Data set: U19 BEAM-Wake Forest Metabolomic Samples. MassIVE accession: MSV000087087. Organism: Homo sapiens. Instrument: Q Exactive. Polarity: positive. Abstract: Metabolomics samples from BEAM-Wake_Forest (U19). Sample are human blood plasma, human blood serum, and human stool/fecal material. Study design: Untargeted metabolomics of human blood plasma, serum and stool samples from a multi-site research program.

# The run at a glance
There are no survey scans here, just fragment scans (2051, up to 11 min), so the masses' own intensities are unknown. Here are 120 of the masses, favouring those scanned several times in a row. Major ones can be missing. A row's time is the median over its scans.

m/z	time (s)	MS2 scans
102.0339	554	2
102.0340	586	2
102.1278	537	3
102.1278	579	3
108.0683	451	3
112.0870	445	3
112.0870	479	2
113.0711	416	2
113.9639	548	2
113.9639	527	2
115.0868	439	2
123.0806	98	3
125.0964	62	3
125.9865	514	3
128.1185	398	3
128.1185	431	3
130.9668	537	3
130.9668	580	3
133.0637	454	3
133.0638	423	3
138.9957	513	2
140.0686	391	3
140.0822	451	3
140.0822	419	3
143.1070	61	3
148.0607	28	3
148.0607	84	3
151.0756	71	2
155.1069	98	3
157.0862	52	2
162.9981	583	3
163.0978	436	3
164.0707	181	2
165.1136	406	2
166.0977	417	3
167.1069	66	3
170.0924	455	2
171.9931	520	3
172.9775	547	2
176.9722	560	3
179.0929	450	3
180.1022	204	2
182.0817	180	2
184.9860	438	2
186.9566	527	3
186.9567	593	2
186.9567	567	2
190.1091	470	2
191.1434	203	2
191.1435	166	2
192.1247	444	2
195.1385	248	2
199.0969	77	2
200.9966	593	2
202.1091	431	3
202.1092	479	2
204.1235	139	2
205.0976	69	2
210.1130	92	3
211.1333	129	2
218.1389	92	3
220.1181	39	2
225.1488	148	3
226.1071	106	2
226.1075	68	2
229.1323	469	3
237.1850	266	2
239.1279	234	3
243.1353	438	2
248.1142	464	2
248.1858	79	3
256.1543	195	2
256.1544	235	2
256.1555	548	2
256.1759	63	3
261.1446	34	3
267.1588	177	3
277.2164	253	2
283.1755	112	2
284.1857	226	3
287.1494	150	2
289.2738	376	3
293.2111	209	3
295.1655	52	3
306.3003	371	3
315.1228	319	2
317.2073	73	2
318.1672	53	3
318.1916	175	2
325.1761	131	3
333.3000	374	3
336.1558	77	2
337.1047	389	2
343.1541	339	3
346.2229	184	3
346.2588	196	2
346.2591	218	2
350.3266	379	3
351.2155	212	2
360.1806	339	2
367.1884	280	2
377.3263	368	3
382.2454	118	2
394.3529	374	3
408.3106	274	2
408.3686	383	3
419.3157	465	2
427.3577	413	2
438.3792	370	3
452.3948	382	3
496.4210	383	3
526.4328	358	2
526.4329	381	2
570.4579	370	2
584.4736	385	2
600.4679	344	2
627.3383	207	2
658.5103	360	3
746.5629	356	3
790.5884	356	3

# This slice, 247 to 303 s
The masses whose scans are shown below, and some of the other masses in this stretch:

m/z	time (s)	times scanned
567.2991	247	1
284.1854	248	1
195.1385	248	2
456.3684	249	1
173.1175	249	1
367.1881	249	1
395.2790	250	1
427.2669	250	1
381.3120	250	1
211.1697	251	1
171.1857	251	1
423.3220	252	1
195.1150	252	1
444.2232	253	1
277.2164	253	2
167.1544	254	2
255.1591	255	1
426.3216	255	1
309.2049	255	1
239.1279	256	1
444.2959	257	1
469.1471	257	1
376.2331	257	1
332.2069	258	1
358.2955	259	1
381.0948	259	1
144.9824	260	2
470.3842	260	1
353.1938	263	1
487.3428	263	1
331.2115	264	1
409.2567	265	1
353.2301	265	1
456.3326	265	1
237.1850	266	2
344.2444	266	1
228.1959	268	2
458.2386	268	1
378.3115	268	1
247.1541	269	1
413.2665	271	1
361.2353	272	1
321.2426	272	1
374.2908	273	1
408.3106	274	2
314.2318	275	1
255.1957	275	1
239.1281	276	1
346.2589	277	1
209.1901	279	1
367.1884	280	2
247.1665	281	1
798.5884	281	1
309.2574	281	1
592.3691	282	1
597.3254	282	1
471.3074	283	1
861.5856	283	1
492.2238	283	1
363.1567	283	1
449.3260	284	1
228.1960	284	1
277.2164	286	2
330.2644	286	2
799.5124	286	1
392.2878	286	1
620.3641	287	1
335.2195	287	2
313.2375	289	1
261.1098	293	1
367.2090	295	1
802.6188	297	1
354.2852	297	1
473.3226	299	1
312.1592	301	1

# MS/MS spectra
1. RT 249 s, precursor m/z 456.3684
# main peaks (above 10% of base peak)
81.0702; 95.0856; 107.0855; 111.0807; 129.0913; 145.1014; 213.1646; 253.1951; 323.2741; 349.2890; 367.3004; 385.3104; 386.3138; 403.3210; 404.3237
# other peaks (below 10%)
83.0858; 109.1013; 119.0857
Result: Tentatively CC(O)C(O)CCC(C)C1CCC2C3C(O)CC4CC(O)CCC4(C)C3CC(O)C12C or a related isomer (C26H46O5, [M+NH4]+). (p = 0.52). Likely class: Steroids and steroid derivatives.
Ranked candidates for C26H46O5 [M+NH4]+:
  CC(O)C(O)CCC(C)C1CCC2C3C(O)CC4CC(O)CCC4(C)C3CC(O)C12C (0.22)
  CC(CCC(O)CCO)C1CCC2C3C(O)CC4CC(O)CCC4(C)C3CC(O)C12C (0.13)
  something else (0.65)
Annotated peaks:
  81.0702 = C6H9+
  83.0858 = C6H11+
  95.0856 = C7H11+
  107.0855 = C8H11+
  109.1013 = C8H13+
  111.0807 = C7H11O+
  119.0857 = C9H11+
  129.0913 = C7H13O2+
  145.1014 = C11H13+
  213.1646 = C16H21+
  323.2741 = C24H35+
  367.3004 = C26H39O+
  385.3104 = C26H41O2+
  403.3210 = C26H43O3+ (loss of 2 H2O + NH3)

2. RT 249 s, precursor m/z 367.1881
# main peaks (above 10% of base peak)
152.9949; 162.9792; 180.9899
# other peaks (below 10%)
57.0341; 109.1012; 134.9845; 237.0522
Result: Best ion formula, uncertain: C18H32KO5+. Another ion of the same compound would help confirm this. (p = 0.84).
Annotated peaks:
  57.0341 = C3H5O+
  109.1012 = C8H13+
  134.9845 = C5H4KO2+
  152.9949 = C5H6KO3+
  162.9792 = C6H4KO3+
  180.9899 = C6H6KO4+
  237.0522 = C10H14KO4+

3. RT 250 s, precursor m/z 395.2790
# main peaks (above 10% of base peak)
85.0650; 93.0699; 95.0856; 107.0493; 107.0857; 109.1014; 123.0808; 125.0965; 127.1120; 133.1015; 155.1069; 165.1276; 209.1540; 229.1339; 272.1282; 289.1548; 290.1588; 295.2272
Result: Best ion formula, uncertain: C23H39O5+. (p = 0.78).
Annotated peaks:
  85.0650 = C5H9O+
  93.0699 = C7H9+
  95.0856 = C7H11+
  107.0493 = C7H7O+
  107.0857 = C8H11+
  109.1014 = C8H13+
  123.0808 = C8H11O+
  125.0965 = C8H13O+
  127.1120 = C8H15O+
  133.1015 = C10H13+
  155.1069 = C9H15O2+
  165.1276 = C11H17O+
  209.1540 = C13H21O2+
  295.2272 = C18H31O3+

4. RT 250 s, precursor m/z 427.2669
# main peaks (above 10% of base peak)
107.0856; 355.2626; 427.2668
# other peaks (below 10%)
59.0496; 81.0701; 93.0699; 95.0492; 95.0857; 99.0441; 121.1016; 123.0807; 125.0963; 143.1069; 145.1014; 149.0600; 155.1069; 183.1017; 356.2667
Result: Likely formula C21H40O7 ([M+Na]+, ion C21H40NaO7+). Another ion of the same compound would help confirm this. (p = 0.85).
Annotated peaks:
  59.0496 = C3H7O+
  81.0701 = C6H9+
  93.0699 = C7H9+
  95.0492 = C6H7O+
  95.0857 = C7H11+
  99.0441 = C5H7O2+
  107.0856 = C8H11+
  121.1016 = C9H13+
  123.0807 = C8H11O+
  125.0963 = C8H13O+
  143.1069 = C8H15O2+
  145.1014 = C11H13+
  149.0600 = C9H9O2+
  155.1069 = C9H15O2+
  183.1017 = C10H15O3+
  427.2668 = precursor

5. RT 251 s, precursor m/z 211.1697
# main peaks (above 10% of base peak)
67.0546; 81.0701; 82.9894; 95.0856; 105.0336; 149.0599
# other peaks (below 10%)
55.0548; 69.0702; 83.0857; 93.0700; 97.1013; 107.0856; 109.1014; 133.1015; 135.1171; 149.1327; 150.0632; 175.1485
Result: Likely formula C13H22O2 ([M+H]+, ion C13H23O2+). Some main peaks are unassigned, so the spectrum may be mixed.

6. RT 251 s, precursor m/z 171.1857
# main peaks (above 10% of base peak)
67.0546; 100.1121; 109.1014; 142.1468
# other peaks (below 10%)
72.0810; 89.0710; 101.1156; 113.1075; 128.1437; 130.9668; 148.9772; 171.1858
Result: Likely formula C10H22N2 ([M+H]+, ion C10H23N2+). (p = 0.85).
Annotated peaks:
  67.0546 = C5H7+
  72.0810 = C4H10N+ (loss of C6H13N)
  100.1121 = C6H14N+ (loss of C4H9N)
  113.1075 = C6H13N2+ (loss of C4H10)
  128.1437 = C8H18N+ (loss of C2H5N)
  171.1858 = precursor

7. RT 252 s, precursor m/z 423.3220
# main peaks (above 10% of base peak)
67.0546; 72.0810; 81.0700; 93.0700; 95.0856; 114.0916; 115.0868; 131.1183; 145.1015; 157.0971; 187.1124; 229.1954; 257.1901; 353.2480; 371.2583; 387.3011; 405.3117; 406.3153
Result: Likely formula C24H42N2O4 ([M+H]+, ion C24H43N2O4+). (p = 0.87).
Annotated peaks:
  67.0546 = C5H7+
  72.0810 = C4H10N+
  81.0700 = C6H9+
  93.0700 = C7H9+
  95.0856 = C7H11+
  114.0916 = C6H12NO+
  115.0868 = C5H11N2O+
  131.1183 = C6H15N2O+
  145.1015 = C11H13+
  157.0971 = C7H13N2O2+
  187.1124 = C13H15O+
  229.1954 = C17H25+
  387.3011 = C24H39N2O2+ (loss of 2 H2O)
  405.3117 = C24H41N2O3+ (loss of H2O)

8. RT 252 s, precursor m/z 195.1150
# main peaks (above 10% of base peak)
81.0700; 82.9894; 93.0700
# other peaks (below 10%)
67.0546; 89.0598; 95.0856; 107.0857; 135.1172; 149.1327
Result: Low-mass fragments fit 95.0856 C7H11+, 93.0700 C7H9+, 89.0598 C4H9O2+, 81.0700 C6H9+, 67.0546 C5H7+. Candidate ion formulas, none certain: C8H20O3P+ 0.24.

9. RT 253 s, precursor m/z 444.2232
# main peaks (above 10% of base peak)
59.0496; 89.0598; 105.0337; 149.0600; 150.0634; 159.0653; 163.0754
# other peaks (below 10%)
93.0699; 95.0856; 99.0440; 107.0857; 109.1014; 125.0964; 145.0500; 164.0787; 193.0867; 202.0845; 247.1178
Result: Likely formula C21H30O9 ([M+NH4]+, ion C21H34NO9+). (p = 0.93). Likely class: Benzene and substituted derivatives.
Annotated peaks:
  59.0496 = C3H7O+
  89.0598 = C4H9O2+
  93.0699 = C7H9+
  95.0856 = C7H11+
  99.0440 = C5H7O2+
  105.0337 = C7H5O+
  107.0857 = C8H11+
  109.1014 = C8H13+
  125.0964 = C8H13O+
  145.0500 = C6H9O4+
  149.0600 = C9H9O2+
  159.0653 = C7H11O4+
  163.0754 = C10H11O2+
  193.0867 = C11H13O3+
  247.1178 = C11H19O6+

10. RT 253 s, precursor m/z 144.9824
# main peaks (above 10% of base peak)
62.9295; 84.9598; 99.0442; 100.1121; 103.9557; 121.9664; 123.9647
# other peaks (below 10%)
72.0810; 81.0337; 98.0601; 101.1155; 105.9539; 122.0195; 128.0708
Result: Likely inorganic or metal-containing ion. A better scan would help confirm this. (p = 0.78)

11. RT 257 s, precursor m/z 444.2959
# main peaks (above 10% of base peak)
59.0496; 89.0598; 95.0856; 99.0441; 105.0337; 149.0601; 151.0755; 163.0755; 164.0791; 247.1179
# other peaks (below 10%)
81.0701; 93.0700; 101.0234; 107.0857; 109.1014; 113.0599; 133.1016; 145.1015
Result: Likely formula C23H38O7 ([M+NH4]+, ion C23H42NO7+). (p = 0.80).
Annotated peaks:
  59.0496 = C3H7O+
  81.0701 = C6H9+
  89.0598 = C4H9O2+
  93.0700 = C7H9+
  95.0856 = C7H11+
  99.0441 = C5H7O2+
  101.0234 = C4H5O3+
  105.0337 = C7H5O+
  107.0857 = C8H11+
  109.1014 = C8H13+
  113.0599 = C6H9O2+
  133.1016 = C10H13+
  145.1015 = C11H13+
  149.0601 = C9H9O2+
  151.0755 = C9H11O2+
  163.0755 = C10H11O2+
  247.1179 = C11H19O6+

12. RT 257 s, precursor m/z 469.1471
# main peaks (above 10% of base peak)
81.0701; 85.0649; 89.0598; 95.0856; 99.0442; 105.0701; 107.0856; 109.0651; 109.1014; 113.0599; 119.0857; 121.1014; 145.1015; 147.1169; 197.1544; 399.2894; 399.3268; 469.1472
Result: Likely formula C23H26O9 ([M+Na]+, ion C23H26NaO9+). (p = 0.93). Likely class: Benzene and substituted derivatives. Another ion of the same compound would help confirm this.
Annotated peaks:
  81.0701 = C6H9+
  85.0649 = C5H9O+
  89.0598 = C4H9O2+
  95.0856 = C7H11+
  99.0442 = C5H7O2+
  105.0701 = C8H9+
  107.0856 = C8H11+
  109.0651 = C7H9O+
  109.1014 = C8H13+
  113.0599 = C6H9O2+
  119.0857 = C9H11+
  121.1014 = C9H13+
  145.1015 = C11H13+
  147.1169 = C11H15+
  197.1544 = C12H21O2+
  469.1472 = precursor

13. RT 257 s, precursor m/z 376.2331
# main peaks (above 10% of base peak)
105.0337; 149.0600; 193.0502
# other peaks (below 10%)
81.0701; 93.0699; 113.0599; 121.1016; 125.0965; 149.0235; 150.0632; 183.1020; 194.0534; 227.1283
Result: Best ion formula, uncertain: C18H34NO7+. A better scan would help confirm this. (p = 0.69).
Annotated peaks:
  81.0701 = C6H9+
  93.0699 = C7H9+
  105.0337 = C7H5O+
  113.0599 = C6H9O2+
  121.1016 = C9H13+
  125.0965 = C8H13O+
  149.0235 = C8H5O3+
  149.0600 = C9H9O2+
  183.1020 = C10H15O3+
  193.0502 = C10H9O4+
  227.1283 = C12H19O4+

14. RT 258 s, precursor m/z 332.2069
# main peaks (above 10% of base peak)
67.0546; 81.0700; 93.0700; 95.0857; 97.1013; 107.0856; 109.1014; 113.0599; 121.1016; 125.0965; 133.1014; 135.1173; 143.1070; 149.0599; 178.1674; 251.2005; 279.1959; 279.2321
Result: Best ion formula, uncertain: C16H30NO6+. A better scan would help confirm this. (p = 0.78).
Annotated peaks:
  67.0546 = C5H7+
  81.0700 = C6H9+
  93.0700 = C7H9+
  95.0857 = C7H11+
  97.1013 = C7H13+
  107.0856 = C8H11+
  109.1014 = C8H13+
  113.0599 = C6H9O2+
  121.1016 = C9H13+
  125.0965 = C8H13O+
  133.1014 = C10H13+
  135.1173 = C10H15+
  143.1070 = C8H15O2+
  149.0599 = C9H9O2+

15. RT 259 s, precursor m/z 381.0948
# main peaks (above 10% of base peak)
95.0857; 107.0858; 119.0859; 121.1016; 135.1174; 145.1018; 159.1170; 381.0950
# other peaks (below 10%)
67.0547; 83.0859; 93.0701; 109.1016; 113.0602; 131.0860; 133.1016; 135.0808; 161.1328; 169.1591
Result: Best ion formula, uncertain: C19H18NaO7+. A better scan would help confirm this. (p = 0.81).
Annotated peaks:
  67.0547 = C5H7+
  83.0859 = C6H11+
  93.0701 = C7H9+
  95.0857 = C7H11+
  107.0858 = C8H11+
  109.1016 = C8H13+
  113.0602 = C6H9O2+
  119.0859 = C9H11+
  121.1016 = C9H13+
  131.0860 = C10H11+
  133.1016 = C10H13+
  135.0808 = C9H11O+
  145.1018 = C11H13+
  159.1170 = C12H15+
  381.0950 = precursor

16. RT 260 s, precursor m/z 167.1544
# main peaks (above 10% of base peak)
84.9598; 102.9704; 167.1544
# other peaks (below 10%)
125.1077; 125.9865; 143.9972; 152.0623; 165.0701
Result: Best ion formula, uncertain: C10H19N2+. The call may need more than this one scan.

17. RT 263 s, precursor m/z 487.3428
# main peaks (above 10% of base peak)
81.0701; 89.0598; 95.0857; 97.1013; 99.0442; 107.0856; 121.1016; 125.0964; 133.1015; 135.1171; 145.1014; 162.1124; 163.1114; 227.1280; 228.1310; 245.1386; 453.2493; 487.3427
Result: Best ion formula, uncertain: C30H47O5+. (p = 0.86).
Annotated peaks:
  81.0701 = C6H9+
  95.0857 = C7H11+
  97.1013 = C7H13+
  99.0442 = C5H7O2+
  107.0856 = C8H11+
  121.1016 = C9H13+
  125.0964 = C8H13O+
  133.1015 = C10H13+
  135.1171 = C10H15+
  145.1014 = C11H13+
  163.1114 = C11H15O+
  227.1280 = C12H19O4+
  245.1386 = C12H21O5+
  487.3427 = precursor

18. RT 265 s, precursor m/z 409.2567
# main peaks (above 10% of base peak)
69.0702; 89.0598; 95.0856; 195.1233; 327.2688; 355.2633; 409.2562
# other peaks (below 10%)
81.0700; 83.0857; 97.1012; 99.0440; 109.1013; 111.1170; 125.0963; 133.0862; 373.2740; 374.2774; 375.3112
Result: Best ion formula, uncertain: C21H38NaO6+. Another ion of the same compound would help confirm this. (p = 0.62).
Annotated peaks:
  69.0702 = C5H9+
  81.0700 = C6H9+
  83.0857 = C6H11+
  95.0856 = C7H11+
  97.1012 = C7H13+
  99.0440 = C5H7O2+
  109.1013 = C8H13+
  111.1170 = C8H15+
  125.0963 = C8H13O+
  195.1233 = C8H19O5+
  409.2562 = precursor

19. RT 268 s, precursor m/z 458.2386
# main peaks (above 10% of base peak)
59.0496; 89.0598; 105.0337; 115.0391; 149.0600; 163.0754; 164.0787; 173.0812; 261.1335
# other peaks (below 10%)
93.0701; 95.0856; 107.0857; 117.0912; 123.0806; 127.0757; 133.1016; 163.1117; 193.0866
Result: Likely formula C22H32O9 ([M+NH4]+, ion C22H36NO9+). (p = 0.92). Likely class: Benzene and substituted derivatives.
Annotated peaks:
  59.0496 = C3H7O+
  89.0598 = C4H9O2+
  93.0701 = C7H9+
  95.0856 = C7H11+
  105.0337 = C7H5O+
  107.0857 = C8H11+
  115.0391 = C5H7O3+
  117.0912 = C6H13O2+
  123.0806 = C8H11O+
  127.0757 = C7H11O2+
  133.1016 = C10H13+
  149.0600 = C9H9O2+
  163.0754 = C10H11O2+
  163.1117 = C11H15O+
  173.0812 = C8H13O4+
  193.0866 = C11H13O3+
  261.1335 = C12H21O6+

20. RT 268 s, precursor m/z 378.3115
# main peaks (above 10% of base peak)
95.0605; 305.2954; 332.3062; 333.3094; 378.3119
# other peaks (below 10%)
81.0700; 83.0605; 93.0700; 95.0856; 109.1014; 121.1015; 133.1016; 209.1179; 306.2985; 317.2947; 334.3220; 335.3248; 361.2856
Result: Likely formula C22H39N3O2 ([M+H]+, ion C22H40N3O2+). (p = 0.80).
Annotated peaks:
  81.0700 = C6H9+
  83.0605 = C4H7N2+
  93.0700 = C7H9+
  95.0605 = C5H7N2+
  95.0856 = C7H11+
  109.1014 = C8H13+
  121.1015 = C9H13+
  133.1016 = C10H13+
  305.2954 = C20H37N2+ (loss of C2H3NO2)
  317.2947 = C21H37N2+ (loss of CH3NO2)
  332.3062 = C21H38N3+ (loss of CH2O2)
  334.3220 = C21H40N3+ (loss of CO2)
  361.2856 = C22H37N2O2+ (loss of NH3)
  378.3119 = precursor

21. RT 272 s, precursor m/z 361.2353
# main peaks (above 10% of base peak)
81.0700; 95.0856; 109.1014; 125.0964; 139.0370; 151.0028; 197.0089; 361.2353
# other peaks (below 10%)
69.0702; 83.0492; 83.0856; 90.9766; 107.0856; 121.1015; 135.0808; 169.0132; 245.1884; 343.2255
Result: Likely formula C20H34O4 ([M+Na]+, ion C20H34NaO4+). (p = 0.93).
Annotated peaks:
  69.0702 = C5H9+
  81.0700 = C6H9+
  83.0492 = C5H7O+
  83.0856 = C6H11+
  95.0856 = C7H11+
  107.0856 = C8H11+
  109.1014 = C8H13+
  121.1015 = C9H13+
  125.0964 = C8H13O+
  135.0808 = C9H11O+
  139.0370 = C5H8NaO3+
  245.1884 = C15H26NaO+
  343.2255 = C20H32NaO3+ (loss of H2O)
  361.2353 = precursor

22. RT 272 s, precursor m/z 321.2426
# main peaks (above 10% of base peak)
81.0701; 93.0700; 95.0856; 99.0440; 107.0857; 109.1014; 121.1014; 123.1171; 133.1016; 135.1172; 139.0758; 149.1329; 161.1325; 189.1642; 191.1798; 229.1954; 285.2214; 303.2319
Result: Likely formula C20H32O3 ([M+H]+, ion C20H33O3+). (p = 0.83).
Annotated peaks:
  81.0701 = C6H9+
  93.0700 = C7H9+
  95.0856 = C7H11+
  99.0440 = C5H7O2+
  107.0857 = C8H11+
  109.1014 = C8H13+
  121.1014 = C9H13+
  123.1171 = C9H15+
  133.1016 = C10H13+
  135.1172 = C10H15+
  139.0758 = C8H11O2+
  149.1329 = C11H17+
  161.1325 = C12H17+
  189.1642 = C14H21+
  191.1798 = C14H23+
  229.1954 = C17H25+ (loss of C3H8O3)
  285.2214 = C20H29O+ (loss of 2 H2O)
  303.2319 = C20H31O2+ (loss of H2O)

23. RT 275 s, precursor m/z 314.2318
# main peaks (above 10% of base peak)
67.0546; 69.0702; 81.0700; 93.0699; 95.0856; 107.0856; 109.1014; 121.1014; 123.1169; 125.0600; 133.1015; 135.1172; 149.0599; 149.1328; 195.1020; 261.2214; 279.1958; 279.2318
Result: Best ion formula, uncertain: C17H32NO4+. (p = 0.81).
Annotated peaks:
  67.0546 = C5H7+
  69.0702 = C5H9+
  81.0700 = C6H9+
  93.0699 = C7H9+
  95.0856 = C7H11+
  107.0856 = C8H11+
  109.1014 = C8H13+
  121.1014 = C9H13+
  123.1169 = C9H15+
  125.0600 = C7H9O2+
  133.1015 = C10H13+
  135.1172 = C10H15+
  149.0599 = C9H9O2+
  149.1328 = C11H17+
  279.1958 = C17H27O3+ (loss of H2O + NH3)

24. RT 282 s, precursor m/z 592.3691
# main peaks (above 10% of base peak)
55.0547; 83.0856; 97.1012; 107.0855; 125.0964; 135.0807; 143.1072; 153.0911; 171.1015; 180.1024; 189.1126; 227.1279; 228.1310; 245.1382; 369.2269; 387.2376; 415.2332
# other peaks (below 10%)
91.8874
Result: Likely formula C29H50O11 ([M+NH4]+, ion C29H54NO11+). (p = 0.98).
Annotated peaks:
  55.0547 = C4H7+
  83.0856 = C6H11+
  97.1012 = C7H13+
  107.0855 = C8H11+
  125.0964 = C8H13O+
  135.0807 = C9H11O+
  143.1072 = C8H15O2+
  153.0911 = C9H13O2+
  171.1015 = C9H15O3+
  180.1024 = C10H14NO2+
  189.1126 = C9H17O4+
  227.1279 = C12H19O4+
  245.1382 = C12H21O5+
  369.2269 = C20H33O6+
  387.2376 = C20H35O7+
  415.2332 = C21H35O8+

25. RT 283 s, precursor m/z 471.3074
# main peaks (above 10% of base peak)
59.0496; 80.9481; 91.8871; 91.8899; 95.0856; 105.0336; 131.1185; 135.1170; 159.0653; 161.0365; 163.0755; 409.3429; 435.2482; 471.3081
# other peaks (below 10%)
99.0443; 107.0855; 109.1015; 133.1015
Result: Likely formula C27H44O5 ([M+Na]+, ion C27H44NaO5+). (p = 0.90). Likely class: Steroids and steroid derivatives. Another ion of the same compound would help confirm this.
Annotated peaks:
  59.0496 = C3H7O+
  95.0856 = C7H11+
  99.0443 = C5H7O2+
  105.0336 = C7H5O+
  107.0855 = C8H11+
  109.1015 = C8H13+
  133.1015 = C10H13+
  135.1170 = C10H15+
  159.0653 = C7H11O4+
  163.0755 = C10H11O2+
  471.3081 = precursor

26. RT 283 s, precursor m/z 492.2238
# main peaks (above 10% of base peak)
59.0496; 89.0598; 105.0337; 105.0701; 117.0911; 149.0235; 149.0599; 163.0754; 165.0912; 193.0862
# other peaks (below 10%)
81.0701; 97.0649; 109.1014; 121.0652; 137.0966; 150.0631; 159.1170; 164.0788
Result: Likely formula C25H30O9 ([M+NH4]+, ion C25H34NO9+). (p = 0.96).
Annotated peaks:
  59.0496 = C3H7O+
  81.0701 = C6H9+
  89.0598 = C4H9O2+
  97.0649 = C6H9O+
  105.0337 = C7H5O+
  105.0701 = C8H9+
  109.1014 = C8H13+
  117.0911 = C6H13O2+
  121.0652 = C8H9O+
  137.0966 = C9H13O+
  149.0235 = C8H5O3+
  149.0599 = C9H9O2+
  159.1170 = C12H15+
  163.0754 = C10H11O2+
  165.0912 = C10H13O2+
  193.0862 = C11H13O3+

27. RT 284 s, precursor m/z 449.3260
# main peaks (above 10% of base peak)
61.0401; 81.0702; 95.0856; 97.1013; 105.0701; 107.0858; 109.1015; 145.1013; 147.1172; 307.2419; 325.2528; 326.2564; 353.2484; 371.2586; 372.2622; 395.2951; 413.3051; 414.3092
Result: Appears at about the same time as scan 25, and together they fit one molecule, C27H44O5, as [M+Na]+ there and [M+H]+ here. So this ion is probably C27H45O5+.
Annotated peaks:
  81.0702 = C6H9+
  95.0856 = C7H11+
  97.1013 = C7H13+
  105.0701 = C8H9+
  107.0858 = C8H11+
  109.1015 = C8H13+
  145.1013 = C11H13+
  147.1172 = C11H15+
  353.2484 = C24H33O2+
  371.2586 = C24H35O3+
  395.2951 = C27H39O2+ (loss of 3 H2O)
  413.3051 = C27H41O3+ (loss of 2 H2O)

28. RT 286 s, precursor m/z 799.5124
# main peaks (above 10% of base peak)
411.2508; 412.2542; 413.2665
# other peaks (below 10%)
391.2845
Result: Composition C48H72NaO8+; not identified further. (p = 0.99). Likely class: Steroids and steroid derivatives.
Annotated peaks:
  391.2845 = C24H39O4+
  411.2508 = C24H36NaO4+
  413.2665 = C24H38NaO4+

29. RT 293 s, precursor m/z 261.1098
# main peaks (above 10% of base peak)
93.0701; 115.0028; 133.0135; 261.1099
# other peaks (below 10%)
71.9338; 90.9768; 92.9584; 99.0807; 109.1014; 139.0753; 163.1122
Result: Composition C13H18NaO4+; not identified further. Another ion of the same compound would help confirm this.

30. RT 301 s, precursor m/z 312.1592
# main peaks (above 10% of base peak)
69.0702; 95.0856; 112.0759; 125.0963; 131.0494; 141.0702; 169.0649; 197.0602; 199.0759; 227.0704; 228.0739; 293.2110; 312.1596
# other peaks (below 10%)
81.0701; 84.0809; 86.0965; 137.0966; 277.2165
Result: [M+H]+ of C19H21NO3; best candidate, uncertain: Piperettine, O=C(C=CC=CC=Cc1ccc2c(c1)OCO2)N1CCCCC1. (p = 0.53). Likely class: Benzodioxoles.
Ranked candidates for C19H21NO3 [M+H]+:
  Piperettine, O=C(C=CC=CC=Cc1ccc2c(c1)OCO2)N1CCCCC1 (0.53)
  something else (0.47)
Annotated peaks:
  69.0702 = C5H9+
  81.0701 = C6H9+
  84.0809 = C5H10N+
  86.0965 = C5H12N+
  95.0856 = C7H11+
  112.0759 = C6H10NO+
  125.0963 = C8H13O+
  131.0494 = C9H7O+
  137.0966 = C9H13O+
  141.0702 = C11H9+
  169.0649 = C12H9O+
  197.0602 = C13H9O2+
  199.0759 = C13H11O2+
  227.0704 = C14H11O3+ (loss of C5H11N)
  312.1596 = precursor

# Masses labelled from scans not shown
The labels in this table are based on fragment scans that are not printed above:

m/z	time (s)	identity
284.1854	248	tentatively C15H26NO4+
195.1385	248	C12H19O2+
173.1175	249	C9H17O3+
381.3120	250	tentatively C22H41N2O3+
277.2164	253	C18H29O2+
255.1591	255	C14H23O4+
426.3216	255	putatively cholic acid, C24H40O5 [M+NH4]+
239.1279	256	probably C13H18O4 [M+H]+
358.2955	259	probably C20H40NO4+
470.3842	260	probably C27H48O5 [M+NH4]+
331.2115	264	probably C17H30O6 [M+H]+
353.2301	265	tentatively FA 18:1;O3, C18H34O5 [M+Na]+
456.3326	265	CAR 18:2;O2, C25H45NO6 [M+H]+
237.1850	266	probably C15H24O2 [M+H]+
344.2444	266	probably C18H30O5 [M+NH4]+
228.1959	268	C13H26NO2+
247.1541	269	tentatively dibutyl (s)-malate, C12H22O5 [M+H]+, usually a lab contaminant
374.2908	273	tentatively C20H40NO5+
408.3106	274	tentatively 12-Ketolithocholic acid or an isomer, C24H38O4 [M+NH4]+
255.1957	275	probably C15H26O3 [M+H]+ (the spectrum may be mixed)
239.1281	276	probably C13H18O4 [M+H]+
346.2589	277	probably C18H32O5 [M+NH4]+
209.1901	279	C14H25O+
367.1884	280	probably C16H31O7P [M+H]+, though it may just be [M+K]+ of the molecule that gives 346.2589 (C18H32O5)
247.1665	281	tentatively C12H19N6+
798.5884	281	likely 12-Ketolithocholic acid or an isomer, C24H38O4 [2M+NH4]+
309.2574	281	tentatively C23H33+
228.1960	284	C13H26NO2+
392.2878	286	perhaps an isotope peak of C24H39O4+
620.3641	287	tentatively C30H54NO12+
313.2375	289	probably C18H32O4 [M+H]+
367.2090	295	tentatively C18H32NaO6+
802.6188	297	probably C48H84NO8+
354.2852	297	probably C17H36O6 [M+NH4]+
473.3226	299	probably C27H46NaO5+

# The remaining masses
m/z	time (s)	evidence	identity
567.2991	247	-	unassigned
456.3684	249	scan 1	tentatively CC(O)C(O)CCC(C)C1CCC2C3C(O)CC4CC(O)CCC4(C)C3CC(O)C12C or an isomer, C26H46O5 [M+NH4]+
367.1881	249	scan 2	tentatively C18H32KO5+
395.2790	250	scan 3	tentatively C23H39O5+
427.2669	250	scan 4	probably C21H40O7 [M+Na]+
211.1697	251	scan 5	probably C13H22O2 [M+H]+ (the spectrum may be mixed)
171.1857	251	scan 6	probably C10H22N2 [M+H]+
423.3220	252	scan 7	probably C24H42N2O4 [M+H]+
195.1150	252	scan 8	unassigned
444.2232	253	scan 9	probably C21H30O9 [M+NH4]+
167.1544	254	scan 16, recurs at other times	tentatively C10H19N2+ (perhaps background, or a peak's tail)
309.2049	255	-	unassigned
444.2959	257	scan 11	probably C23H38O7 [M+NH4]+
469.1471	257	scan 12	probably C23H26O9 [M+Na]+
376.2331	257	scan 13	tentatively C18H34NO7+
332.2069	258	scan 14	tentatively C16H30NO6+
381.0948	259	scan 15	tentatively C19H18NaO7+
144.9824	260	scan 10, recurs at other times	probably an inorganic or metal-containing ion (perhaps background, or a peak's tail)
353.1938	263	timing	probably [M+Na]+ of the molecule that gives 331.2115 (C17H30O6)
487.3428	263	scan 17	tentatively C30H47O5+
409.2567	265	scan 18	tentatively C21H38NaO6+
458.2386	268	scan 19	probably C22H32O9 [M+NH4]+
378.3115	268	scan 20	probably C22H39N3O2 [M+H]+
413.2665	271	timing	probably [M+Na]+ of the molecule that gives 408.3106 (tentatively 12-Ketolithocholic acid or an isomer)
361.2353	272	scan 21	probably C20H34O4 [M+Na]+
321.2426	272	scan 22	probably C20H32O3 [M+H]+
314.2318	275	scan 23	tentatively C17H32NO4+
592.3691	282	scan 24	probably C29H50O11 [M+NH4]+
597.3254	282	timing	probably [M+Na]+ of the molecule that gives 592.3691 (C29H50O11)
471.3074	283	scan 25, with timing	probably [M+Na]+ of the molecule that gives 449.3260 (C27H44O5)
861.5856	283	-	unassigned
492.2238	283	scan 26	probably C25H30O9 [M+NH4]+
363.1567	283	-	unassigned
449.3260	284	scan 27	probably C27H44O5 [M+H]+
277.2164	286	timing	probably [M+H-2H2O]+ of the molecule that gives 313.2375 (C18H32O4)
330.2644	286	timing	probably [M+NH4]+ of the molecule that gives 313.2375 (C18H32O4)
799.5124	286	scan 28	C48H72NaO8+
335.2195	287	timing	probably [M+Na]+ of the molecule that gives 313.2375 (C18H32O4)
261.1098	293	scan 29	probably C13H18NaO4+
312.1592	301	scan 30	tentatively Piperettine, C19H21NO3 [M+H]+

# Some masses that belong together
- At 264 s, 2 masses probably come from one molecule, C17H30O6: 331.2115 [M+H]+ and 353.1938 [M+Na]+.
- At 274 s, 2 masses probably come from one molecule, tentatively 12-Ketolithocholic acid or an isomer (C24H38O4): 408.3106 [M+NH4]+ and 413.2665 [M+Na]+.
- At 282 s, 2 masses probably come from one molecule, C29H50O11: 592.3691 [M+NH4]+ and 597.3254 [M+Na]+.
- At 284 s, 2 masses probably come from one molecule, C27H44O5: 449.3260 [M+H]+ and 471.3074 [M+Na]+.
- At 289 s, 4 masses probably come from one molecule, C18H32O4: 313.2375 [M+H]+, 335.2195 [M+Na]+, 330.2644 [M+NH4]+ and 277.2164 [M+H-2H2O]+.